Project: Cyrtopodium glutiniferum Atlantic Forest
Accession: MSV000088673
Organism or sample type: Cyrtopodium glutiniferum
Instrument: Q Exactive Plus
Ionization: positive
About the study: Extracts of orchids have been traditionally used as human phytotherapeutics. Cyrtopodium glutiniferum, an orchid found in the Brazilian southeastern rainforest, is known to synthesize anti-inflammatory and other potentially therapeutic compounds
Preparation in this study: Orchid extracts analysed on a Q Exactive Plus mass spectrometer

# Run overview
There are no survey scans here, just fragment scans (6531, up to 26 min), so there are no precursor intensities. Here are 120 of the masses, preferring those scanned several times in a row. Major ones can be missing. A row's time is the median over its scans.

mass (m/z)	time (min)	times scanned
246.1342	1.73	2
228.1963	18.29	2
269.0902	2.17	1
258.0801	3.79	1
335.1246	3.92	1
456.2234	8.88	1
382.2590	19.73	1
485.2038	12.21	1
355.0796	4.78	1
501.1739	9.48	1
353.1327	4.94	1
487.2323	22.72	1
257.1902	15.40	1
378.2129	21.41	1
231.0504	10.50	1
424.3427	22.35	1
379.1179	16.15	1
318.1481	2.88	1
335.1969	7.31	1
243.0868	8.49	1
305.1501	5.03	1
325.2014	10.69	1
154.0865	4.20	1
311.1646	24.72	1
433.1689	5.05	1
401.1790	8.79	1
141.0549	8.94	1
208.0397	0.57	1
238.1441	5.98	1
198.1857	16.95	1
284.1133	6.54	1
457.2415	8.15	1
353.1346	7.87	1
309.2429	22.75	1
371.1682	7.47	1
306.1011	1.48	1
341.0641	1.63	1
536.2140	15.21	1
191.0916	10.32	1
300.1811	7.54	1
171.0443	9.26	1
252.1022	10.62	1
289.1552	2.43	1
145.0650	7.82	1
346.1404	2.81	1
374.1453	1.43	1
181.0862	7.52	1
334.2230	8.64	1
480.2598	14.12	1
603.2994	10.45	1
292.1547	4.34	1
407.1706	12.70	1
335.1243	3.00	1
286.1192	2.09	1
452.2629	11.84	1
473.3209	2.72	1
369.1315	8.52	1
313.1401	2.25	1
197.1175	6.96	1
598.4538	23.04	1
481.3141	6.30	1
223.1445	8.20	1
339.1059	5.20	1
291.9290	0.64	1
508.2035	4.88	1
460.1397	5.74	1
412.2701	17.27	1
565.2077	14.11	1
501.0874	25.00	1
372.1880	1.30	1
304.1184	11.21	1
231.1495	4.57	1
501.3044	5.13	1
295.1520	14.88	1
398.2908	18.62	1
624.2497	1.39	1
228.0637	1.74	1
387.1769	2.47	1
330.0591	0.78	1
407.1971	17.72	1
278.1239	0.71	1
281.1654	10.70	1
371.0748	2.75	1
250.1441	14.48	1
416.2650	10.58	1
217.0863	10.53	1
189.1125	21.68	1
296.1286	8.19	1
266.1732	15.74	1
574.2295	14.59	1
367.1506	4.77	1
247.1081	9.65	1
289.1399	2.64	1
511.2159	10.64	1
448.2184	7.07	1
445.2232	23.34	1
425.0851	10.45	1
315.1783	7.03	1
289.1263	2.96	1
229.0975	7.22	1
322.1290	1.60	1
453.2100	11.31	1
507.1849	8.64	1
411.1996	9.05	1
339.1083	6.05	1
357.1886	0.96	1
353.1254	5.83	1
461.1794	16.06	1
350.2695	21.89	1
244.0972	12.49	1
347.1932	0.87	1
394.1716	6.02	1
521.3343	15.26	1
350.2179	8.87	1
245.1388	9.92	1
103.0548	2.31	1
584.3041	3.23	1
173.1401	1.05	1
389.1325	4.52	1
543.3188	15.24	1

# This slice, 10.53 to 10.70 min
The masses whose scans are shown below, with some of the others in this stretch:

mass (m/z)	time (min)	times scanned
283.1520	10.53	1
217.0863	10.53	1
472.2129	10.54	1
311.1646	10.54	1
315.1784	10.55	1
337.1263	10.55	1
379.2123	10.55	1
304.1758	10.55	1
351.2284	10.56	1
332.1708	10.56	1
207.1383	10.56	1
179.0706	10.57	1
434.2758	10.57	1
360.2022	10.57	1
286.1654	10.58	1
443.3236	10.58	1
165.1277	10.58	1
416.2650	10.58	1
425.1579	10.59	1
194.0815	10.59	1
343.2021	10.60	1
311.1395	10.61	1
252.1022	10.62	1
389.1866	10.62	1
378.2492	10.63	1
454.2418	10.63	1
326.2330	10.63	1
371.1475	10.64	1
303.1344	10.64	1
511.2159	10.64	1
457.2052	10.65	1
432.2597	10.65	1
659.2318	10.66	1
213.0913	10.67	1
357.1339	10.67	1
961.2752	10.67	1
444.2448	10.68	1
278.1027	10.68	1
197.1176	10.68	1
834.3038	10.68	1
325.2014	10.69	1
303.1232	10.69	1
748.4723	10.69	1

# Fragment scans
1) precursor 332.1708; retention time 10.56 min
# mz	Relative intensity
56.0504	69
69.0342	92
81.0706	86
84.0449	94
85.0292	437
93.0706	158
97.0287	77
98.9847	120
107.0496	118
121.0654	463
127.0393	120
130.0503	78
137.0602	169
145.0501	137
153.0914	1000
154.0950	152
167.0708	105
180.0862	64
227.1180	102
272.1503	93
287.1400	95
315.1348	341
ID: Ion C15H26NO7+, likely [M+NH4]+ of C15H22O7; structure open.
Peaks: 69.0342: C4H5O+; 81.0706: C6H9+; 85.0292: C4H5O2+; 93.0706: C7H9+; 97.0287: C5H5O2+; 107.0496: C7H7O+; 121.0654: C8H9O+; 127.0393: C6H7O3+; 137.0602: C8H9O2+; 145.0501: C6H9O4+; 153.0914: C9H13O2+; 167.0708: C9H11O3+; 272.1503: C13H22NO5+ (loss of C2H4O2)

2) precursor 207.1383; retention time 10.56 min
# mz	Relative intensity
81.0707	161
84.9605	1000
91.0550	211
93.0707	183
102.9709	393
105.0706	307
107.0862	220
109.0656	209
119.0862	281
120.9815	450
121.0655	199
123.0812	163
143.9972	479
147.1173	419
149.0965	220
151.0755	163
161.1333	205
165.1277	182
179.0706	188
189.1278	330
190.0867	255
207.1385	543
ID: Ion formula C13H19O2+; adduct and structure open.
Peaks: 81.0707: C6H9+; 91.0550: C7H7+; 93.0707: C7H9+; 105.0706: C8H9+; 107.0862: C8H11+; 109.0656: C7H9O+ (loss of C6H10O); 119.0862: C9H11+ (loss of C4H8O2); 121.0655: C8H9O+ (loss of C5H10O); 123.0812: C8H11O+ (loss of C5H8O); 147.1173: C11H15+ (loss of C2H4O2); 149.0965: C10H13O+ (loss of C3H6O); 151.0755: C9H11O2+ (loss of C4H8); 161.1333: C12H17+ (loss of CH2O2); 165.1277: C11H17O+ (loss of C2H2O); 189.1278: C13H17O+ (loss of H2O); 207.1385: precursor

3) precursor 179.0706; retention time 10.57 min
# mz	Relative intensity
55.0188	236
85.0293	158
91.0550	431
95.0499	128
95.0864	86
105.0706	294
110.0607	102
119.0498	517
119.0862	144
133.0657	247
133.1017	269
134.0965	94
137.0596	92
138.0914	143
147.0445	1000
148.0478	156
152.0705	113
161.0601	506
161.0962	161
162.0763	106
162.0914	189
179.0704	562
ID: Level 3: C10H10O3 | [M+H]+ | Coniferyl aldehyde or isomer | COc1cc(C=CC=O)ccc1O.
Peaks: 55.0188: C3H3O+; 85.0293: C4H5O2+ (loss of C6H6O); 91.0550: C7H7+ (loss of C3H4O3); 95.0499: C6H7O+ (loss of C4H4O2); 95.0864: C7H11+ (loss of C3O3); 105.0706: C8H9+ (loss of C2H2O3); 119.0498: C8H7O+ (loss of C2H4O2); 133.0657: C9H9O+ (loss of CH2O2); 137.0596: C8H9O2+ (loss of C2H2O); 147.0445: C9H7O2+ (loss of CH4O); 161.0601: C10H9O2+ (loss of H2O); 179.0704: precursor

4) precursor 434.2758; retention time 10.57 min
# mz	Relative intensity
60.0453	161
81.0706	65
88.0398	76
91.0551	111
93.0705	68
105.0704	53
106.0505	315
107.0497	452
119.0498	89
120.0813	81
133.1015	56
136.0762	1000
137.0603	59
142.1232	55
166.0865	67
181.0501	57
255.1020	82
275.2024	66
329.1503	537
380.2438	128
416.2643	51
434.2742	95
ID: Ion C21H40NO8+, likely [M+H]+ of C21H39NO8; structure open.
Peaks: 60.0453: C2H6NO+; 81.0706: C6H9+; 88.0398: C3H6NO2+; 91.0551: C7H7+; 93.0705: C7H9+; 105.0704: C8H9+; 106.0505: C3H8NO3+; 107.0497: C7H7O+; 119.0498: C8H7O+; 120.0813: C8H10N+; 133.1015: C10H13+; 136.0762: C8H10NO+; 137.0603: C8H9O2+; 142.1232: C8H16NO+; 166.0865: C9H12NO2+; 181.0501: C9H9O4+; 275.2024: C18H27O2+; 434.2742: precursor

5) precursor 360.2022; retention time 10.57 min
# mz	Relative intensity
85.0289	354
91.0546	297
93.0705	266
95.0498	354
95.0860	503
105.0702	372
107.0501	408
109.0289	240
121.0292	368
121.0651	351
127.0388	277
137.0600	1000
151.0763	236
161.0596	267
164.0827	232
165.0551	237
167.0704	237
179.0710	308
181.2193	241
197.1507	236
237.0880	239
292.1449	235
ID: Tentative composition C17H30NO7+.
Peaks: 85.0289: C4H5O2+; 91.0546: C7H7+; 93.0705: C7H9+; 95.0498: C6H7O+; 95.0860: C7H11+; 105.0702: C8H9+; 107.0501: C7H7O+; 109.0289: C6H5O2+; 121.0292: C7H5O2+; 121.0651: C8H9O+; 127.0388: C6H7O3+; 137.0600: C8H9O2+; 151.0763: C9H11O2+; 161.0596: C10H9O2+; 165.0551: C9H9O3+; 167.0704: C9H11O3+; 179.0710: C10H11O3+

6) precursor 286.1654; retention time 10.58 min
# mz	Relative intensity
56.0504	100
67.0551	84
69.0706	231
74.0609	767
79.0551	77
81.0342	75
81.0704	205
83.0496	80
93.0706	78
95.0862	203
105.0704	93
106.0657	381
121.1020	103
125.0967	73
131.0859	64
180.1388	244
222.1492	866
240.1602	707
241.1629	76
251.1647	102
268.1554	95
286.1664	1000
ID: Ion formula C14H24NO5+; adduct and structure open.
Peaks: 56.0504: C3H6N+; 67.0551: C5H7+; 69.0706: C5H9+; 74.0609: C3H8NO+; 79.0551: C6H7+; 81.0342: C5H5O+; 81.0704: C6H9+; 83.0496: C5H7O+; 93.0706: C7H9+; 95.0862: C7H11+; 105.0704: C8H9+; 106.0657: C7H8N+; 121.1020: C9H13+; 125.0967: C8H13O+; 131.0859: C10H11+; 180.1388: C11H18NO+; 222.1492: C13H20NO2+ (loss of CH2O2 + H2O); 240.1602: C13H22NO3+ (loss of CH2O2); 268.1554: C14H22NO4+ (loss of H2O); 286.1664: precursor

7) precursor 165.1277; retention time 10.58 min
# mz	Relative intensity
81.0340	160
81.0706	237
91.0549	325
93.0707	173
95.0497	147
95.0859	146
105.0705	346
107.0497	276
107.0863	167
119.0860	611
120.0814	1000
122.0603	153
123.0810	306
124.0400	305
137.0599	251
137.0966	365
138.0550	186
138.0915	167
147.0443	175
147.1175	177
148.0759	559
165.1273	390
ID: Neutral losses: H2O to 147.1175, C2H4 to 137.0966, C3H6 to 123.0810, C2H6O to 119.0860. Small ions: 147.1175 C11H15+, 137.0966 C9H13O+, 123.0810 C8H11O+, 120.0814 C8H10N+, 119.0860 C9H11+, 107.0863 C8H11+, 107.0497 C7H7O+, 105.0705 C8H9+, 95.0859 C7H11+, 95.0497 C6H7O+, 93.0707 C7H9+, 91.0549 C7H7+, 81.0706 C6H9+, 81.0340 C5H5O+.

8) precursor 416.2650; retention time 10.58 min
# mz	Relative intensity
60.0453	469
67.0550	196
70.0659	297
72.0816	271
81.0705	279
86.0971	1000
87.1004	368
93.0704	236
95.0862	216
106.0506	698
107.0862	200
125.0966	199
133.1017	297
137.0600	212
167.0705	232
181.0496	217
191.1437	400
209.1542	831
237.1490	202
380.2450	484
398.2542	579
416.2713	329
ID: Ion C21H38NO7+, likely [M+H]+ of C21H37NO7; structure open.
Peaks: 60.0453: C2H6NO+; 67.0550: C5H7+; 70.0659: C4H8N+; 72.0816: C4H10N+; 81.0705: C6H9+; 86.0971: C5H12N+; 93.0704: C7H9+; 95.0862: C7H11+; 106.0506: C3H8NO3+; 107.0862: C8H11+; 125.0966: C8H13O+; 133.1017: C10H13+; 137.0600: C8H9O2+; 167.0705: C9H11O3+; 181.0496: C9H9O4+; 191.1437: C13H19O+; 209.1542: C13H21O2+; 237.1490: C14H21O3+; 380.2450: C21H34NO5+ (loss of 2 H2O); 416.2713: precursor

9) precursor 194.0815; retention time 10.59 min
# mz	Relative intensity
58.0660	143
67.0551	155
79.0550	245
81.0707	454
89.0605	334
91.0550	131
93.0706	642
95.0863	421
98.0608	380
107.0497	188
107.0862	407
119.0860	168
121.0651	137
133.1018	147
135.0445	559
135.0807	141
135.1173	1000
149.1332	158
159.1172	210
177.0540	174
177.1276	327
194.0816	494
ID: Tentative composition C10H12NO3+.
Peaks: 58.0660: C3H8N+; 67.0551: C5H7+; 79.0550: C6H7+; 81.0707: C6H9+; 89.0605: C4H9O2+; 91.0550: C7H7+; 93.0706: C7H9+; 95.0863: C7H11+ (loss of C3HNO3); 98.0608: C5H8NO+ (loss of C5H4O2); 107.0497: C7H7O+ (loss of C3H5NO2); 107.0862: C8H11+ (loss of C2HNO3); 119.0860: C9H11+ (loss of CHNO3); 121.0651: C8H9O+ (loss of C2H3NO2); 135.0445: C8H7O2+ (loss of C2H5NO); 135.0807: C9H11O+ (loss of CHNO2); 194.0816: precursor

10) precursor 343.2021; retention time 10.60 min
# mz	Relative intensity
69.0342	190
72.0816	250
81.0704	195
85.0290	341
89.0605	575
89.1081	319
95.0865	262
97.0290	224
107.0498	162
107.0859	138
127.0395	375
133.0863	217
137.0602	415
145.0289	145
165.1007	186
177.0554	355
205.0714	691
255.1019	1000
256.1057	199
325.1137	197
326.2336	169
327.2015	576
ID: Tentative composition C20H27N2O3+. A better scan would help confirm this.
Peaks: 69.0342: C4H5O+; 72.0816: C4H10N+; 81.0704: C6H9+; 85.0290: C4H5O2+; 89.1081: C4H13N2+; 95.0865: C7H11+; 97.0290: C5H5O2+; 107.0498: C7H7O+; 107.0859: C8H11+; 127.0395: C6H7O3+; 137.0602: C8H9O2+; 145.0289: C9H5O2+; 177.0554: C10H9O3+; 255.1019: C16H15O3+ (loss of C4H12N2)

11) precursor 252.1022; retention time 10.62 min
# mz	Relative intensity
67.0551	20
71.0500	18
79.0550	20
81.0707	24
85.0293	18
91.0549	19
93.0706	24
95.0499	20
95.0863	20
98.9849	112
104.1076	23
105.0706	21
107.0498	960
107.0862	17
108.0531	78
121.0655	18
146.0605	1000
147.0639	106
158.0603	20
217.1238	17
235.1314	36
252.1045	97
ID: Ion C16H14NO2+, likely [M+H]+ of C16H13NO2; structure open.
Peaks: 107.0498: C7H7O+; 146.0605: C9H8NO+; 252.1045: precursor
Ranked candidates for C16H13NO2 [M+H]+: 0.10 1-[(4-hydroxyphenyl)methyl]indole-3-carbaldehyde, O=Cc1cn(Cc2ccc(O)cc2)c2ccccc12; 0.90 not listed

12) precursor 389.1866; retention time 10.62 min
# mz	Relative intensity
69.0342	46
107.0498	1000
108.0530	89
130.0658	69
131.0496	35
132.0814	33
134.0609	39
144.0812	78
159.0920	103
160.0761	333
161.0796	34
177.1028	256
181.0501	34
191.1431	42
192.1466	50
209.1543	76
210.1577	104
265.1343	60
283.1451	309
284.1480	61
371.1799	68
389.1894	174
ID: Tentative composition C24H25N2O3+.
Peaks: 69.0342: C4H5O+; 107.0498: C7H7O+; 130.0658: C9H8N+; 144.0812: C10H10N+; 159.0920: C10H11N2+; 160.0761: C10H10NO+; 177.1028: C10H13N2O+; 191.1431: C13H19O+; 265.1343: C17H17N2O+; 283.1451: C17H19N2O2+; 389.1894: precursor

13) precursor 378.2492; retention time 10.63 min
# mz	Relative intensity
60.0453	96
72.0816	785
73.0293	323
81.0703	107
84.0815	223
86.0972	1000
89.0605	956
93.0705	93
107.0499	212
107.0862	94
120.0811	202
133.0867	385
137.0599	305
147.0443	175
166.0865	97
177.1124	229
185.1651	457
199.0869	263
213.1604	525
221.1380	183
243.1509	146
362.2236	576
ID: Ranked ion formulas (unconfirmed): C18H36NO7+ 0.53. If C18H36NO7+: peaks explained: 177.1124 C8H17O4+, 166.0865 C9H12NO2+, 147.0443 C9H7O2+, 137.0599 C8H9O2+, 133.0867 C6H13O3+, 107.0862 C8H11+, 107.0499 C7H7O+, 93.0705 C7H9+, 89.0605 C4H9O2+, 81.0703 C6H9+, 73.0293 C3H5O2+.

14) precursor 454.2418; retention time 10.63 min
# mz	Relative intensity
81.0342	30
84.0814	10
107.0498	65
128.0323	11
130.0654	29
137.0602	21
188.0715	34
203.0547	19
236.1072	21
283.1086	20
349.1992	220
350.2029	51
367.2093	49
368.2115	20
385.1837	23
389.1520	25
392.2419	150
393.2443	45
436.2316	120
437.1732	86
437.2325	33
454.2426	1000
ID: Ion C21H37NNaO8+, likely [M+Na]+ of C21H37NO8; structure open.

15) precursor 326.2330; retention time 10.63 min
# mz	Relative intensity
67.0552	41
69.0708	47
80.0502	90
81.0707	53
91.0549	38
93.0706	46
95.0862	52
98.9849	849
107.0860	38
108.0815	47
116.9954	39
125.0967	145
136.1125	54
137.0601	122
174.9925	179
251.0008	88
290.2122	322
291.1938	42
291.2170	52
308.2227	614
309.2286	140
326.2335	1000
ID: Ion C18H32NO4+, likely [M+H]+ of C18H31NO4; structure open.
Peaks: 67.0552: C5H7+; 69.0708: C5H9+; 80.0502: C5H6N+; 81.0707: C6H9+; 91.0549: C7H7+; 93.0706: C7H9+; 95.0862: C7H11+; 107.0860: C8H11+; 108.0815: C7H10N+; 125.0967: C8H13O+; 136.1125: C9H14N+; 137.0601: C8H9O2+; 290.2122: C18H28NO2+ (loss of 2 H2O); 308.2227: C18H30NO3+ (loss of H2O); 326.2335: precursor
Ranked candidates for C18H31NO4 [M+H]+: 0.09 8-[3-(7-carboxyheptyl)-1H-azirin-2-yl]octanoic acid, O=C(O)CCCCCCCC1=C(CCCCCCCC(=O)O)N1; 0.04 10-Nitrolinoleic acid, CCCCCC=CCC(=CCCCCCCCC(=O)O)[N+](=O)[O-]; 0.87 not listed

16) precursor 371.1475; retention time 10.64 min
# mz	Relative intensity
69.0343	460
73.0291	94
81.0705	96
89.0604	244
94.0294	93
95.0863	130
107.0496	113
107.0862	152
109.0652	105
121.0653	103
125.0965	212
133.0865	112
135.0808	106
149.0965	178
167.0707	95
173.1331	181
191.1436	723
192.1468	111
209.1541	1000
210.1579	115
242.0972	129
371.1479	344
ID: Small ions: 173.1331 C13H17+, 149.0965 C10H13O+, 135.0808 C9H11O+, 133.0865 C6H13O3+, 125.0965 C8H13O+, 121.0653 C8H9O+, 109.0652 C7H9O+, 107.0862 C8H11+, 107.0496 C7H7O+, 95.0863 C7H11+, 94.0294 C5H4NO+, 89.0604 C4H9O2+, 81.0705 C6H9+, 73.0291 C3H5O2+, 69.0343 C4H5O+. Ranked ion formulas (unconfirmed): C14H28O9P+ 0.48; C19H24NaO6+ 0.11.

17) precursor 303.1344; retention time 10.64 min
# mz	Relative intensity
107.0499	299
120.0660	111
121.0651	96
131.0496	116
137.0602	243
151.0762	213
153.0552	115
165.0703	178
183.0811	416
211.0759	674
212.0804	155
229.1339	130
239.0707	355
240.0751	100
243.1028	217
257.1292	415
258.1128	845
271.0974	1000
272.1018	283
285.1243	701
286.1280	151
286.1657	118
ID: Neutral losses: H2O to 285.1243, CH3NO to 258.1128, CH2O2 to 257.1292, C2H2O3 to 229.1339. Small ions: 153.0552 C8H9O3+, 151.0762 C9H11O2+, 121.0651 C8H9O+, 120.0660 C4H10NO3+, 107.0499 C7H7O+.

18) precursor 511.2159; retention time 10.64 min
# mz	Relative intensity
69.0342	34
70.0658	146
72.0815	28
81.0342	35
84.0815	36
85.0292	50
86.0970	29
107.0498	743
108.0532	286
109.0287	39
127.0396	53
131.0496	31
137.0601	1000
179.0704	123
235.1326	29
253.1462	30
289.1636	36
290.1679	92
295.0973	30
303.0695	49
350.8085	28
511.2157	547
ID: Small ions: 127.0396 C6H7O3+, 107.0498 C7H7O+, 85.0292 C4H5O2+, 70.0658 C4H8N+.

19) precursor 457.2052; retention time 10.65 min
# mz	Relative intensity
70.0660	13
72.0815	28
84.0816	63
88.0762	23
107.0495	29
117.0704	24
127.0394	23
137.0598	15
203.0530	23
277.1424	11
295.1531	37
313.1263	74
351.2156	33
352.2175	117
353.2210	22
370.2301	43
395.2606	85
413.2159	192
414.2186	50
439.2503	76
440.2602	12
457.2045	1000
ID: Neutral losses: CO2 to 413.2159, C6H10O5 to 295.1531. Small ions: 127.0394 C6H7O3+, 117.0704 C9H9+, 107.0495 C7H7O+, 88.0762 C4H10NO+, 84.0816 C5H10N+, 72.0815 C4H10N+.

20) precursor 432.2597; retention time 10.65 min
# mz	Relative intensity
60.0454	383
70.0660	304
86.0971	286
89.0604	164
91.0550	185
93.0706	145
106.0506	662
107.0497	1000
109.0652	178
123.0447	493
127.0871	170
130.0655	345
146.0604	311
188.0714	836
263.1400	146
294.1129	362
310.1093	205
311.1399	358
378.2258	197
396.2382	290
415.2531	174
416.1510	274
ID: Comes out with scan 14, and together they fit one molecule, C21H37NO8, as [M+Na]+ there and [M+H]+ here. The ion is then C21H38NO8+.
Peaks: 60.0454: C2H6NO+; 70.0660: C4H8N+; 86.0971: C5H12N+; 89.0604: C4H9O2+; 91.0550: C7H7+; 93.0706: C7H9+; 106.0506: C3H8NO3+; 107.0497: C7H7O+; 109.0652: C7H9O+; 123.0447: C7H7O2+; 130.0655: C9H8N+; 146.0604: C9H8NO+; 188.0714: C11H10NO2+

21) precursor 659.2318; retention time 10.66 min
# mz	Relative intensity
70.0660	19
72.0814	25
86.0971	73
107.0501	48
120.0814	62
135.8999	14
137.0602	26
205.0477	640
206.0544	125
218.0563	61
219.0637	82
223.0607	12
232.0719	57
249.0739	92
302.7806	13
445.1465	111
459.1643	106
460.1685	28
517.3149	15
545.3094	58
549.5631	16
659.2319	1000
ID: Small ions: 120.0814 C8H10N+, 107.0501 C7H7O+, 86.0971 C5H12N+.

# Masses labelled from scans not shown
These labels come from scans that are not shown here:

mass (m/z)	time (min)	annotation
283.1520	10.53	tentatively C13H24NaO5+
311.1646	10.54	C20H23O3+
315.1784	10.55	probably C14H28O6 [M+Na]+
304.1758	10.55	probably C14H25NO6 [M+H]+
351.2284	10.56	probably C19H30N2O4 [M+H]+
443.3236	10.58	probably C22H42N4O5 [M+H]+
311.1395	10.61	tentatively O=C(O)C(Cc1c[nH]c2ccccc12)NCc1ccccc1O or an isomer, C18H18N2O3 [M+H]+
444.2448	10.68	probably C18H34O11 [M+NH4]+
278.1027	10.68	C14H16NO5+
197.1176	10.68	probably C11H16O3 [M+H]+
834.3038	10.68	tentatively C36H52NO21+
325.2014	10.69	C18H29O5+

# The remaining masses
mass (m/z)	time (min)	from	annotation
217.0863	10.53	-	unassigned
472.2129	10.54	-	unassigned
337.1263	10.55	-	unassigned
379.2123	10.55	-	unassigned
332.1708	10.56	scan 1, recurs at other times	probably C15H22O7 [M+NH4]+ (perhaps background, or a peak's tail)
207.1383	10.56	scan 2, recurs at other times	C13H19O2+ (perhaps background, or a peak's tail)
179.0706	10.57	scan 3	tentatively Coniferyl aldehyde or an isomer, C10H10O3 [M+H]+
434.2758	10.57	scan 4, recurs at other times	probably C21H39NO8 [M+H]+ (perhaps background, or a peak's tail)
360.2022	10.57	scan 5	tentatively C17H30NO7+
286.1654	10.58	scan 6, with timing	probably [M+H-H2O]+ of the molecule that gives 304.1758 (C14H25NO6)
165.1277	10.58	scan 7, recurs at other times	unassigned (perhaps background, or a peak's tail)
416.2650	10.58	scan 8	probably C21H37NO7 [M+H]+
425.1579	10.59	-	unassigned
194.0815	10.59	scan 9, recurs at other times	tentatively C10H12NO3+ (perhaps background, or a peak's tail)
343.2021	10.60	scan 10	tentatively C20H27N2O3+
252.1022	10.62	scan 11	probably C16H13NO2 [M+H]+
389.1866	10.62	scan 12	tentatively C24H25N2O3+
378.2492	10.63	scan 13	unassigned
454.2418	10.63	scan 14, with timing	probably [M+Na]+ of the molecule that gives 432.2597 (C21H37NO8)
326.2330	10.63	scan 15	probably C18H31NO4 [M+H]+
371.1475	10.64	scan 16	unassigned
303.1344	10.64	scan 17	unassigned
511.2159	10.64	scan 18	unassigned
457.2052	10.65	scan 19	unassigned
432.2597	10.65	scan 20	probably C21H37NO8 [M+H]+
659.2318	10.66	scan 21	unassigned
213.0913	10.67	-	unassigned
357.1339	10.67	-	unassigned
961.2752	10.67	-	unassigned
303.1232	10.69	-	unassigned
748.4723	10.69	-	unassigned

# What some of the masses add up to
- At 10.55 min, 2 masses probably come from one molecule, C14H25NO6: 304.1758 [M+H]+ and 286.1654 [M+H-H2O]+.
- At 10.65 min, 2 masses probably come from one molecule, C21H37NO8: 432.2597 [M+H]+ and 454.2418 [M+Na]+.